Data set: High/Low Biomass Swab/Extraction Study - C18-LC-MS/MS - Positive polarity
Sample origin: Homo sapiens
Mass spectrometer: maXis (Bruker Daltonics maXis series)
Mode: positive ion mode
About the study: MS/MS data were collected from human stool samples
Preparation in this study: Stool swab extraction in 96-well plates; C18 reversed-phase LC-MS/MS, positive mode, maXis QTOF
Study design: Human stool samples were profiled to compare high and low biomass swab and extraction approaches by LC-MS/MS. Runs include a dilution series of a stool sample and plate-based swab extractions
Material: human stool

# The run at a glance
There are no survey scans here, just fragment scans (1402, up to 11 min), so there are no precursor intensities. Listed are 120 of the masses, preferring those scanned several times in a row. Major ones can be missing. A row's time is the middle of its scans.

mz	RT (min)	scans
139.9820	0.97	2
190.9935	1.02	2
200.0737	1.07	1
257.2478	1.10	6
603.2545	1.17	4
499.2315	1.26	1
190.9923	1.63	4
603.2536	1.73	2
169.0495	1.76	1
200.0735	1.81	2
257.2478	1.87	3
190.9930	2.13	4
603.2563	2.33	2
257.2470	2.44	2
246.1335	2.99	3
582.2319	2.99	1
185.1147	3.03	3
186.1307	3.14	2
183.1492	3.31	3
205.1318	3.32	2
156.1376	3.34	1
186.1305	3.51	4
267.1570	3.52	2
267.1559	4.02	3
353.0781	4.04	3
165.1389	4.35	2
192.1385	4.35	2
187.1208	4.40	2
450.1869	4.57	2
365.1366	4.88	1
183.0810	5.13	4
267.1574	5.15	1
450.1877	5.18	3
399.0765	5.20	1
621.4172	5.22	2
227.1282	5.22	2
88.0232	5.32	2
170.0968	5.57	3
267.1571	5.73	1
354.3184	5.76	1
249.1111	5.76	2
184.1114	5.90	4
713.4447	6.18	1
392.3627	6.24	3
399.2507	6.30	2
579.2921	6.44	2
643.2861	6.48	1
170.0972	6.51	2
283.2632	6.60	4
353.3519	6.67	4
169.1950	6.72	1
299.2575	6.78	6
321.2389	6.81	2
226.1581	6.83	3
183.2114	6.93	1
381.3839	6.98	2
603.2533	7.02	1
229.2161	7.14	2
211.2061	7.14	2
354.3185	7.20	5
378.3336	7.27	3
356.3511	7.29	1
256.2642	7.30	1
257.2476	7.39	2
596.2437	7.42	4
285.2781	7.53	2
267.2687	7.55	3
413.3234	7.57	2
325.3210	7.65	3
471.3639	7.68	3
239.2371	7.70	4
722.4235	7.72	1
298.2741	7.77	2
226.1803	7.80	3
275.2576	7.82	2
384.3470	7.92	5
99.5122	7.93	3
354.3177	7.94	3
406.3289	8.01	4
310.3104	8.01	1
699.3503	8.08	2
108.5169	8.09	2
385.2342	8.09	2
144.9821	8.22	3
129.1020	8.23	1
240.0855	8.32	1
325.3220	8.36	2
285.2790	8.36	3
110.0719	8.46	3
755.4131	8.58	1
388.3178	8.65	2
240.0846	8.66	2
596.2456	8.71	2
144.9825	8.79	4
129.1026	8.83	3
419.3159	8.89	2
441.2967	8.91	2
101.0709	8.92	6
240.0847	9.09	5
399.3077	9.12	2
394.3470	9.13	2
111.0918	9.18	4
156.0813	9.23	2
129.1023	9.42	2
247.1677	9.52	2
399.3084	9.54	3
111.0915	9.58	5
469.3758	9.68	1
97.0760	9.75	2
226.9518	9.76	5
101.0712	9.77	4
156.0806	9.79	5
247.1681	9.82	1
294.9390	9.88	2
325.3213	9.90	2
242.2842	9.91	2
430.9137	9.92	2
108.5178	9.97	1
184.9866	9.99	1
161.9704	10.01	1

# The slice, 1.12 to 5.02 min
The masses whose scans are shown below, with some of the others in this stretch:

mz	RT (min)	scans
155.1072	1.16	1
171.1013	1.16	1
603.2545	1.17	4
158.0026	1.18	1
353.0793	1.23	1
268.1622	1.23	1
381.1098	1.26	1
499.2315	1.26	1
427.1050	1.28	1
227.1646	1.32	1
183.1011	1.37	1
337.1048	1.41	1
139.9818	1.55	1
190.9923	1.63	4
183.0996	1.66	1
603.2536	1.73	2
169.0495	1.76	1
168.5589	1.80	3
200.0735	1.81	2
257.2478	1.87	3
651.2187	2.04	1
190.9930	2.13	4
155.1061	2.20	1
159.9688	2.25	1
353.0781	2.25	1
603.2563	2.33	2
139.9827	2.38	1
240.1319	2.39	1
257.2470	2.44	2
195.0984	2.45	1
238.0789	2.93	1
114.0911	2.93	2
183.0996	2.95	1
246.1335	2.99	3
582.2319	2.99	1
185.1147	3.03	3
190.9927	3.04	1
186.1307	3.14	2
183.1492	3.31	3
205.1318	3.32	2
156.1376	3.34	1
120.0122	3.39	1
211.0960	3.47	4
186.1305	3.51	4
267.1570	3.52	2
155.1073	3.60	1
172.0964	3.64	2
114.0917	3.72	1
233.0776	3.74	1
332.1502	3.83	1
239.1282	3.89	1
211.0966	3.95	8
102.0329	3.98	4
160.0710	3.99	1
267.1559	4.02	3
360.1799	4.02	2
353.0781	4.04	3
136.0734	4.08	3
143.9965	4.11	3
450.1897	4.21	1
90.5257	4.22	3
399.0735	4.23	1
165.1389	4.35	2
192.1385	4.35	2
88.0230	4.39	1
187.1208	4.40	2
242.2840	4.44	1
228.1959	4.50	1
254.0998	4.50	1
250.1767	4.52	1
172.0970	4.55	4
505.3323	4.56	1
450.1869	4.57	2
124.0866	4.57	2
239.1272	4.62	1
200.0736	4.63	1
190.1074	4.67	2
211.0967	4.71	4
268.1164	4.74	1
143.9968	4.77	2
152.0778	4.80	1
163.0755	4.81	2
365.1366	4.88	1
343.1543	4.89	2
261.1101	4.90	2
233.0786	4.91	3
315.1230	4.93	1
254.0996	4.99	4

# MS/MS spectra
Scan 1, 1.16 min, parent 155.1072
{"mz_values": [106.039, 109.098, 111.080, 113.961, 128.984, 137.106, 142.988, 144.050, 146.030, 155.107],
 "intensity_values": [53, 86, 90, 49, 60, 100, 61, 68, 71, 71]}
Best ion formula, uncertain: C9H15O2+. This scan alone may not settle the call. Some main peaks are unassigned, so the spectrum may be mixed.

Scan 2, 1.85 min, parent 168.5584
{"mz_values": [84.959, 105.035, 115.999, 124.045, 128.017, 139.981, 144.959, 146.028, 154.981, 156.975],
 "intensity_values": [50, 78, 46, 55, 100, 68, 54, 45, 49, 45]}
No confident formula. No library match.

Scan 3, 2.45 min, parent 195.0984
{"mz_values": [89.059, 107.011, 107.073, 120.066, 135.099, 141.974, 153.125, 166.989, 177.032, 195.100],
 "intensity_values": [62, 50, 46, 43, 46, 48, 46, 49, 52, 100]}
Losses from the precursor: C2H5NO2 to 120.066. Fragments with one fitting formula: 89.059 C4H9O2+. No confident formula. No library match.

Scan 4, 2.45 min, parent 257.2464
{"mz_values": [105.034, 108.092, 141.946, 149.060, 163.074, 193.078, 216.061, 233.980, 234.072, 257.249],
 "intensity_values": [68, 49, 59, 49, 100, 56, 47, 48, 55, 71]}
No confident formula. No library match.

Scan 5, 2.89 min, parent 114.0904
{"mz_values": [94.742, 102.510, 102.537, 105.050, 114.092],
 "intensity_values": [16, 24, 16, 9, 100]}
Best ion formula, uncertain: C6H12NO+. This scan alone may not settle the call.

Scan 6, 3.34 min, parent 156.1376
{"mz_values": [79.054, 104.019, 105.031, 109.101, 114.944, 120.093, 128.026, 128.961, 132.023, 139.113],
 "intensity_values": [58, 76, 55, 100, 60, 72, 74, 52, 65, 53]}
Fragments with one fitting formula: 139.113 C9H15O+. No confident formula. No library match.

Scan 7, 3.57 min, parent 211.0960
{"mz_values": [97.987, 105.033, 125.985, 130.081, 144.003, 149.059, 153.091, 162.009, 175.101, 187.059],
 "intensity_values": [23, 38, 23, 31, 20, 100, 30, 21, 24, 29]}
Composition C11H15O4+; not identified further. This scan alone may not settle the call. Some main peaks are unassigned, so the spectrum may be mixed.

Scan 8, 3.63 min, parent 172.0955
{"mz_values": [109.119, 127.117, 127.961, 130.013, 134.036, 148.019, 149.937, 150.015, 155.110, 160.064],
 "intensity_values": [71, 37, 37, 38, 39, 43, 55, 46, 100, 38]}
Best ion formula, uncertain: C8H14NO3+. This scan alone may not settle the call. Some main peaks are unassigned, so the spectrum may be mixed.

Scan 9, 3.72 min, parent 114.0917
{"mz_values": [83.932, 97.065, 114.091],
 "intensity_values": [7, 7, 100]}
Composition C6H12NO+; not identified further. This scan alone may not settle the call.
Fragment ions: 97.065: C6H9O+ (NH3 lost) | 114.091: C6H12NO+ (precursor)

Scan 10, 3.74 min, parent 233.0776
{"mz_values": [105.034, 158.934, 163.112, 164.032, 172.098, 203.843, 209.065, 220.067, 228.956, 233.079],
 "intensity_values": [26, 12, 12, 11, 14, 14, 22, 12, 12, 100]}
Best ion formula, uncertain: C11H14NaO4+. This ion alone may not settle the call. Some main peaks are unassigned, so the spectrum may be mixed.

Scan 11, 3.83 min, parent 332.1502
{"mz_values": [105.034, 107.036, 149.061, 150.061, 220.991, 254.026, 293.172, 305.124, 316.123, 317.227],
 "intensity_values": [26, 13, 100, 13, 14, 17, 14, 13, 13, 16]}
Best ion formula, uncertain: C18H22NO5+.
Fragment ions: 105.034: C7H5O+ | 149.061: C9H9O2+ (C9H13NO3 lost)

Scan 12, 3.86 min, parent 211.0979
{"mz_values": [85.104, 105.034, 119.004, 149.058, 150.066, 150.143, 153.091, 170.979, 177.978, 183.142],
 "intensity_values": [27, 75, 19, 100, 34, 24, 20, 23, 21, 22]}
Best ion formula, uncertain: C11H15O4+. This scan alone may not settle the call. Some main peaks are unassigned, so the spectrum may be mixed.

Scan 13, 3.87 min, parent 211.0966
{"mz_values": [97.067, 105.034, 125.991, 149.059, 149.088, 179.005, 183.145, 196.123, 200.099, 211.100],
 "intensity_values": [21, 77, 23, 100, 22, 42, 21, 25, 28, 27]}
Ion C11H15O4+, likely [M+H]+ of C11H14O4; structure open. Some main peaks are unassigned, so the spectrum may be mixed.

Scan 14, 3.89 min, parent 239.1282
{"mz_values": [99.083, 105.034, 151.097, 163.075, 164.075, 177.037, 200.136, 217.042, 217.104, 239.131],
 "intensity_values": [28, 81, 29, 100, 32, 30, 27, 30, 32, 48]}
Best ion formula, uncertain: C13H19O4+. Some main peaks are unassigned, so the spectrum may be mixed.

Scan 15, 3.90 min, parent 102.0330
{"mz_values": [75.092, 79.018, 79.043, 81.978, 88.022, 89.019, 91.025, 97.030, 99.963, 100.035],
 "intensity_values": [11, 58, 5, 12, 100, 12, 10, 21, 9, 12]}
No confident formula. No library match.

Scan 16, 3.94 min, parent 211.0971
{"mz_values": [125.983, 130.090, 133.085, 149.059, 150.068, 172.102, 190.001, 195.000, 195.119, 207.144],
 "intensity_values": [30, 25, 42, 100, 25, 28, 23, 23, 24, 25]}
Best ion formula, uncertain: C11H15O4+. Some main peaks are unassigned, so the spectrum may be mixed.

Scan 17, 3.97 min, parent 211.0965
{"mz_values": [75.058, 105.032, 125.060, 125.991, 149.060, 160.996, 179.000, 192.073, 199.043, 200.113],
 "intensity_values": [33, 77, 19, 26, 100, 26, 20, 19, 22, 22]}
Ion C11H15O4+, likely [M+H]+ of C11H14O4; structure open.

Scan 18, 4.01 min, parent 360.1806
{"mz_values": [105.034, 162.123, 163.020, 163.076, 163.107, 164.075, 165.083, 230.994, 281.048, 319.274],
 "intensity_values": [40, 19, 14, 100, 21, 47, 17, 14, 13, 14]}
Best ion formula, uncertain: C20H26NO5+. Some main peaks are unassigned, so the spectrum may be mixed.

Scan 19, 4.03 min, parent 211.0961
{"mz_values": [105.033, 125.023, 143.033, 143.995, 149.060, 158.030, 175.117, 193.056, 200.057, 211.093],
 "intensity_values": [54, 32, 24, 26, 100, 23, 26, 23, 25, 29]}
Best ion formula, uncertain: C11H15O4+. Some main peaks are unassigned, so the spectrum may be mixed.

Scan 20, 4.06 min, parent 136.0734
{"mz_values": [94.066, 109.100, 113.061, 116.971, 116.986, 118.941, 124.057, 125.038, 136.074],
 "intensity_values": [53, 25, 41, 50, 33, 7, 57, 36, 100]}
Best ion formula, uncertain: C6H11NNaO+. This ion alone may not settle the call.

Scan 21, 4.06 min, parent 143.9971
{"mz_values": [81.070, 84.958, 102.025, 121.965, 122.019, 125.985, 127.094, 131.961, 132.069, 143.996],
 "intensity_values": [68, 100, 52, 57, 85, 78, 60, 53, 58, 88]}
Reads as inorganic or metal-containing ion. This scan alone may not settle the call.

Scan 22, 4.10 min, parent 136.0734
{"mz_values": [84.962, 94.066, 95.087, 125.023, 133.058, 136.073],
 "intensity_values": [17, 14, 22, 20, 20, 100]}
Best ion formula, uncertain: C6H11NNaO+. This ion alone may not settle the call.

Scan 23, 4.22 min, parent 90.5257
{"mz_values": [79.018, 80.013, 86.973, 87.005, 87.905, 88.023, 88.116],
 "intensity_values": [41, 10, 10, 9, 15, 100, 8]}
No confident formula. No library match.

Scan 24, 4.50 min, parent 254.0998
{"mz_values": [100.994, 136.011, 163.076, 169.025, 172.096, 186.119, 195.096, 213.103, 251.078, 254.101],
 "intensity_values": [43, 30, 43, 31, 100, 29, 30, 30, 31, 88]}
Best ion formula, uncertain: C10H17NNaO5+. This scan alone may not settle the call. Some main peaks are unassigned, so the spectrum may be mixed.

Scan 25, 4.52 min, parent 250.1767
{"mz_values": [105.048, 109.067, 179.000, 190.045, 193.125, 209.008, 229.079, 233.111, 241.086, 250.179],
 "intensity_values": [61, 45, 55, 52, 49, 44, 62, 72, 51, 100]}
Best ion formula, uncertain: C13H25NNaO2+. This ion alone may not settle the call. Some main peaks are unassigned, so the spectrum may be mixed.

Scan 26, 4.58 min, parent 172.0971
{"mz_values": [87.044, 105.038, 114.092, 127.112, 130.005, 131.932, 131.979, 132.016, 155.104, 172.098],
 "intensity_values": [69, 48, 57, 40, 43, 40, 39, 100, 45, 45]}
Best ion formula, uncertain: C8H14NO3+. This scan alone may not settle the call. Some main peaks are unassigned, so the spectrum may be mixed.

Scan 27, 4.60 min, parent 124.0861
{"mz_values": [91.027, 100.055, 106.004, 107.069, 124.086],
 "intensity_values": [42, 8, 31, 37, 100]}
Best ion formula, uncertain: C6H10N3+. This scan alone may not settle the call.

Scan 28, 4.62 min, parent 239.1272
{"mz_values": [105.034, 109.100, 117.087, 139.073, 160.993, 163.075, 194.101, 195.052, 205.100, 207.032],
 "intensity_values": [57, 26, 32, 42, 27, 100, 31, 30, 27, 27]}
Composition C13H19O4+; not identified further. This scan alone may not settle the call. Some main peaks are unassigned, so the spectrum may be mixed.

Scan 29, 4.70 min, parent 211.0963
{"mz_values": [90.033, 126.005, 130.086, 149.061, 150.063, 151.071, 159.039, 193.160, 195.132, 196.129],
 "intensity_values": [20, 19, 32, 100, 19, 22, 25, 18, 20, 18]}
Composition C11H15O4+; not identified further. This scan alone may not settle the call. Some main peaks are unassigned, so the spectrum may be mixed.

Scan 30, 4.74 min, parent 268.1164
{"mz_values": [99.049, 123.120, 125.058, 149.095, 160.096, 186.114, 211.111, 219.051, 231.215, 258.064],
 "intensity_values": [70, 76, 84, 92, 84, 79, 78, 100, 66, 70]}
Ranked ion formulas (unconfirmed): C13H18NO5+ 0.09. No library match.

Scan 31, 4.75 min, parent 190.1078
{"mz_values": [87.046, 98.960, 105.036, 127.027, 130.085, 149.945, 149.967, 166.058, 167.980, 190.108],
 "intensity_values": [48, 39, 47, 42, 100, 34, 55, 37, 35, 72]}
Best ion formula, uncertain: C8H16NO4+. Some main peaks are unassigned, so the spectrum may be mixed.

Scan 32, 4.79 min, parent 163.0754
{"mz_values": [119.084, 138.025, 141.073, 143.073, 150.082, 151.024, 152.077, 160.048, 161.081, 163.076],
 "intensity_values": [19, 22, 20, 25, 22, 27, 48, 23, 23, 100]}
Best ion formula, uncertain: C10H11O2+. This scan alone may not settle the call. Some main peaks are unassigned, so the spectrum may be mixed.

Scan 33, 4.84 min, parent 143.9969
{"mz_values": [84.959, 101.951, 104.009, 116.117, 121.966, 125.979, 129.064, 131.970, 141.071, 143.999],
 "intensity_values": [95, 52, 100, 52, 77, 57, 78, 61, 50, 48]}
No confident formula. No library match.

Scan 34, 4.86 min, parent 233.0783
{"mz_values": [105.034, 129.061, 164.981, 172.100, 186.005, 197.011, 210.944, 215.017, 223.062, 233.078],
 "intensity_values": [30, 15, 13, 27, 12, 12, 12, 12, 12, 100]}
Best ion formula, uncertain: C11H14NaO4+. This ion alone may not settle the call.

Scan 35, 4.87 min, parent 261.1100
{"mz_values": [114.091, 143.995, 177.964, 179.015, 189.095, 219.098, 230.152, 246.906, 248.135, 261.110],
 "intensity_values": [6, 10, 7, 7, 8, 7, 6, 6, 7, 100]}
Best ion formula, uncertain: C13H18NaO4+. This ion alone may not settle the call.

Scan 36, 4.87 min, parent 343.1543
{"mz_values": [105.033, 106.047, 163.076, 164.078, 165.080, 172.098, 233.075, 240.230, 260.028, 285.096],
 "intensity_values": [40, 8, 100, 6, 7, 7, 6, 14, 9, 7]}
Tentatively Di(propylene glycol) dibenzoate, CC(COCC(C)OC(=O)c1ccccc1)OC(=O)c1ccccc1 (C20H22O5, [M+H]+).
Fragment ions: 105.033: C7H5O+ | 163.076: C10H11O2+ (C10H12O3 lost)
Possible structures for C20H22O5 [M+H]+ (probability): Di(propylene glycol) dibenzoate, CC(COCC(C)OC(=O)c1ccccc1)OC(=O)c1ccccc1, p=54% | 2-(2-benzoyloxypropoxy)propyl benzoate, CC(COC(=O)c1ccccc1)OCC(C)OC(=O)c1ccccc1, p=9% | 3-(3-benzoyloxypropoxy)propyl benzoate, O=C(OCCCOCCCOC(=O)c1ccccc1)c1ccccc1, p=8% | something else, p=29%

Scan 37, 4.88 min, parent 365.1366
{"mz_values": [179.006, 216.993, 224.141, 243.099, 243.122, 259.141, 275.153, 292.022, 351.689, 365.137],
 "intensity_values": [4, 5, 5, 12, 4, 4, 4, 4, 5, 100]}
Composition C20H22NaO5+; not identified further. This ion alone may not settle the call.

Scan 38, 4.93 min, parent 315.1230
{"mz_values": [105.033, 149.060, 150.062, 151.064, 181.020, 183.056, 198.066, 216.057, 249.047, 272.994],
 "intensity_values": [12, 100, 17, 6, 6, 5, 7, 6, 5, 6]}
Tentatively Diethylene glycol dibenzoate, O=C(OCCOCCOC(=O)c1ccccc1)c1ccccc1 or a related isomer (C18H18O5, [M+H]+).
Fragment ions: 105.033: C7H5O+ | 149.060: C9H9O2+ (C9H10O3 lost)
Possible structures for C18H18O5 [M+H]+ (probability): Diethylene glycol dibenzoate, O=C(OCCOCCOC(=O)c1ccccc1)c1ccccc1, p=43% | something else, p=57%

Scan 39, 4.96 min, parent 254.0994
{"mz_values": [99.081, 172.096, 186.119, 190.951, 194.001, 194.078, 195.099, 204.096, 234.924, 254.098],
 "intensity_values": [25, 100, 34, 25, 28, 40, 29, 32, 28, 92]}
Losses from the precursor: C2H4O2 to 194.078. No confident formula. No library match.

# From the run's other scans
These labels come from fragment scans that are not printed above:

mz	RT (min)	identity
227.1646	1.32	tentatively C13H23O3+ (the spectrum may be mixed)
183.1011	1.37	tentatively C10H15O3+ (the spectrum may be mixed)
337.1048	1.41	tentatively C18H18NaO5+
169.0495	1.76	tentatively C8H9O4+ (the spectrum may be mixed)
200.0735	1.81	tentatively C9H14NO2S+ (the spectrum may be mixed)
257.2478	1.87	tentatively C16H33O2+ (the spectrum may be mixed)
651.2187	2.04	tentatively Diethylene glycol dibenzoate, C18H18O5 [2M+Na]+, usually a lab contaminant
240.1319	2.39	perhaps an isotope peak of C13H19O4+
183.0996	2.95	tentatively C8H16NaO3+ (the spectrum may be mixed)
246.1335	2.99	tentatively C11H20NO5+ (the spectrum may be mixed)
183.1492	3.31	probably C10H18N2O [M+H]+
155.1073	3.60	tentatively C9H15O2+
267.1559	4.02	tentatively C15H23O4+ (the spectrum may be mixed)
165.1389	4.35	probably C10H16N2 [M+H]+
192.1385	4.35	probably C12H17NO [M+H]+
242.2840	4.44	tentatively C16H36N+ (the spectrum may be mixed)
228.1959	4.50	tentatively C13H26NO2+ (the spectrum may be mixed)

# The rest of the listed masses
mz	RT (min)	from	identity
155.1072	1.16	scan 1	tentatively C9H15O2+ (the spectrum may be mixed)
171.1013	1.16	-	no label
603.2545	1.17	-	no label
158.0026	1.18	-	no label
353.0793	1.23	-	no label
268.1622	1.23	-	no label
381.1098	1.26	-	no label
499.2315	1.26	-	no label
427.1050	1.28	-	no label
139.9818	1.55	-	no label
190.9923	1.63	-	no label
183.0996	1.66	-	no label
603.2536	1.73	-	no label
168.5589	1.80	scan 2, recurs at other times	no label (perhaps background, or a peak's tail)
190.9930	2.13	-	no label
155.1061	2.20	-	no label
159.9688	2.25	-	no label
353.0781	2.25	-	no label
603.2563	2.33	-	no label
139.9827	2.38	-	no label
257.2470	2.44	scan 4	no label
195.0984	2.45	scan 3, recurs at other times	no label (perhaps background, or a peak's tail)
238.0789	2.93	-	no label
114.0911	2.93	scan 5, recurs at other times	tentatively C6H12NO+ (perhaps background, or a peak's tail)
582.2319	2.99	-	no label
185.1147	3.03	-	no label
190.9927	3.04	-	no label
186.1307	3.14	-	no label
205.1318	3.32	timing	probably [M+Na]+ of the molecule that gives 183.1492 (C10H18N2O)
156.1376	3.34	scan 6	no label
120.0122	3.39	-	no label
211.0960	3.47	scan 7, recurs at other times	probably C11H15O4+ (the spectrum may be mixed) (perhaps background, or a peak's tail)
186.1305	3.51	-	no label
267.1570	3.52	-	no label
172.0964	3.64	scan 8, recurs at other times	tentatively C8H14NO3+ (the spectrum may be mixed) (perhaps background, or a peak's tail)
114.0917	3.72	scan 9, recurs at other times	probably C6H12NO+ (perhaps background, or a peak's tail)
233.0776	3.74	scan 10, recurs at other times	tentatively C11H14NaO4+ (the spectrum may be mixed) (perhaps background, or a peak's tail)
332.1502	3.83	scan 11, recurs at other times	tentatively C18H22NO5+ (perhaps background, or a peak's tail)
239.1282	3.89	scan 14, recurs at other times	tentatively C13H19O4+ (the spectrum may be mixed) (perhaps background, or a peak's tail)
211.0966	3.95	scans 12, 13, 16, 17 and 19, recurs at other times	probably C11H14O4 [M+H]+ (the spectrum may be mixed) (perhaps background, or a peak's tail)
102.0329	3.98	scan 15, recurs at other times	no label (perhaps background, or a peak's tail)
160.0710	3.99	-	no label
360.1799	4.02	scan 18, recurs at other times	tentatively C20H26NO5+ (the spectrum may be mixed) (perhaps background, or a peak's tail)
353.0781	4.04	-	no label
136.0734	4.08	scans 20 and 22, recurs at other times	tentatively C6H11NNaO+ (perhaps background, or a peak's tail)
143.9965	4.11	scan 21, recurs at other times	probably an inorganic or metal-containing ion (perhaps background, or a peak's tail)
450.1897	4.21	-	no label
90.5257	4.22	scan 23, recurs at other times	no label (perhaps background, or a peak's tail)
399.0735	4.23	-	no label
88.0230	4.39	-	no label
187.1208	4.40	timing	probably [M+Na]+ of the molecule that gives 165.1389 (C10H16N2)
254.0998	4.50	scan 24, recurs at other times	tentatively C10H17NNaO5+ (the spectrum may be mixed) (perhaps background, or a peak's tail)
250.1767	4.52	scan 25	tentatively C13H25NNaO2+ (the spectrum may be mixed)
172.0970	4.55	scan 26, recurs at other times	tentatively C8H14NO3+ (the spectrum may be mixed) (perhaps background, or a peak's tail)
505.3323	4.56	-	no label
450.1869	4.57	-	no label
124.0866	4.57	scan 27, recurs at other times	tentatively C6H10N3+ (perhaps background, or a peak's tail)
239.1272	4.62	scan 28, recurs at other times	probably C13H19O4+ (the spectrum may be mixed) (perhaps background, or a peak's tail)
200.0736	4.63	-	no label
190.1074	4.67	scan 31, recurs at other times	tentatively C8H16NO4+ (the spectrum may be mixed) (perhaps background, or a peak's tail)
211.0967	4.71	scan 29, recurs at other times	probably C11H15O4+ (the spectrum may be mixed) (perhaps background, or a peak's tail)
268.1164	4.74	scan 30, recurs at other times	no label (perhaps background, or a peak's tail)
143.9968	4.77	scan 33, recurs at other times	no label (perhaps background, or a peak's tail)
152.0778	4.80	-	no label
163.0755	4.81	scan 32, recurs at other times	tentatively C10H11O2+ (the spectrum may be mixed) (perhaps background, or a peak's tail)
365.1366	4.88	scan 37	probably C20H22NaO5+
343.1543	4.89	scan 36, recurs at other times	tentatively Di(propylene glycol) dibenzoate, C20H22O5 [M+H]+, usually a lab contaminant (perhaps background, or a peak's tail)
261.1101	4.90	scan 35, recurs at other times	tentatively C13H18NaO4+ (perhaps background, or a peak's tail)
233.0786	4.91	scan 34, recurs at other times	tentatively C11H14NaO4+ (perhaps background, or a peak's tail)
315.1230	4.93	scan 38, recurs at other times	tentatively Diethylene glycol dibenzoate or an isomer, C18H18O5 [M+H]+, usually a lab contaminant (perhaps background, or a peak's tail)
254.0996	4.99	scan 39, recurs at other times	no label (perhaps background, or a peak's tail)

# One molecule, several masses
- At 3.31 min, 2 masses probably come from one molecule, C10H18N2O: 183.1492 [M+H]+ and 205.1318 [M+Na]+.
- At 4.35 min, 2 masses probably come from one molecule, C10H16N2: 165.1389 [M+H]+ and 187.1208 [M+Na]+.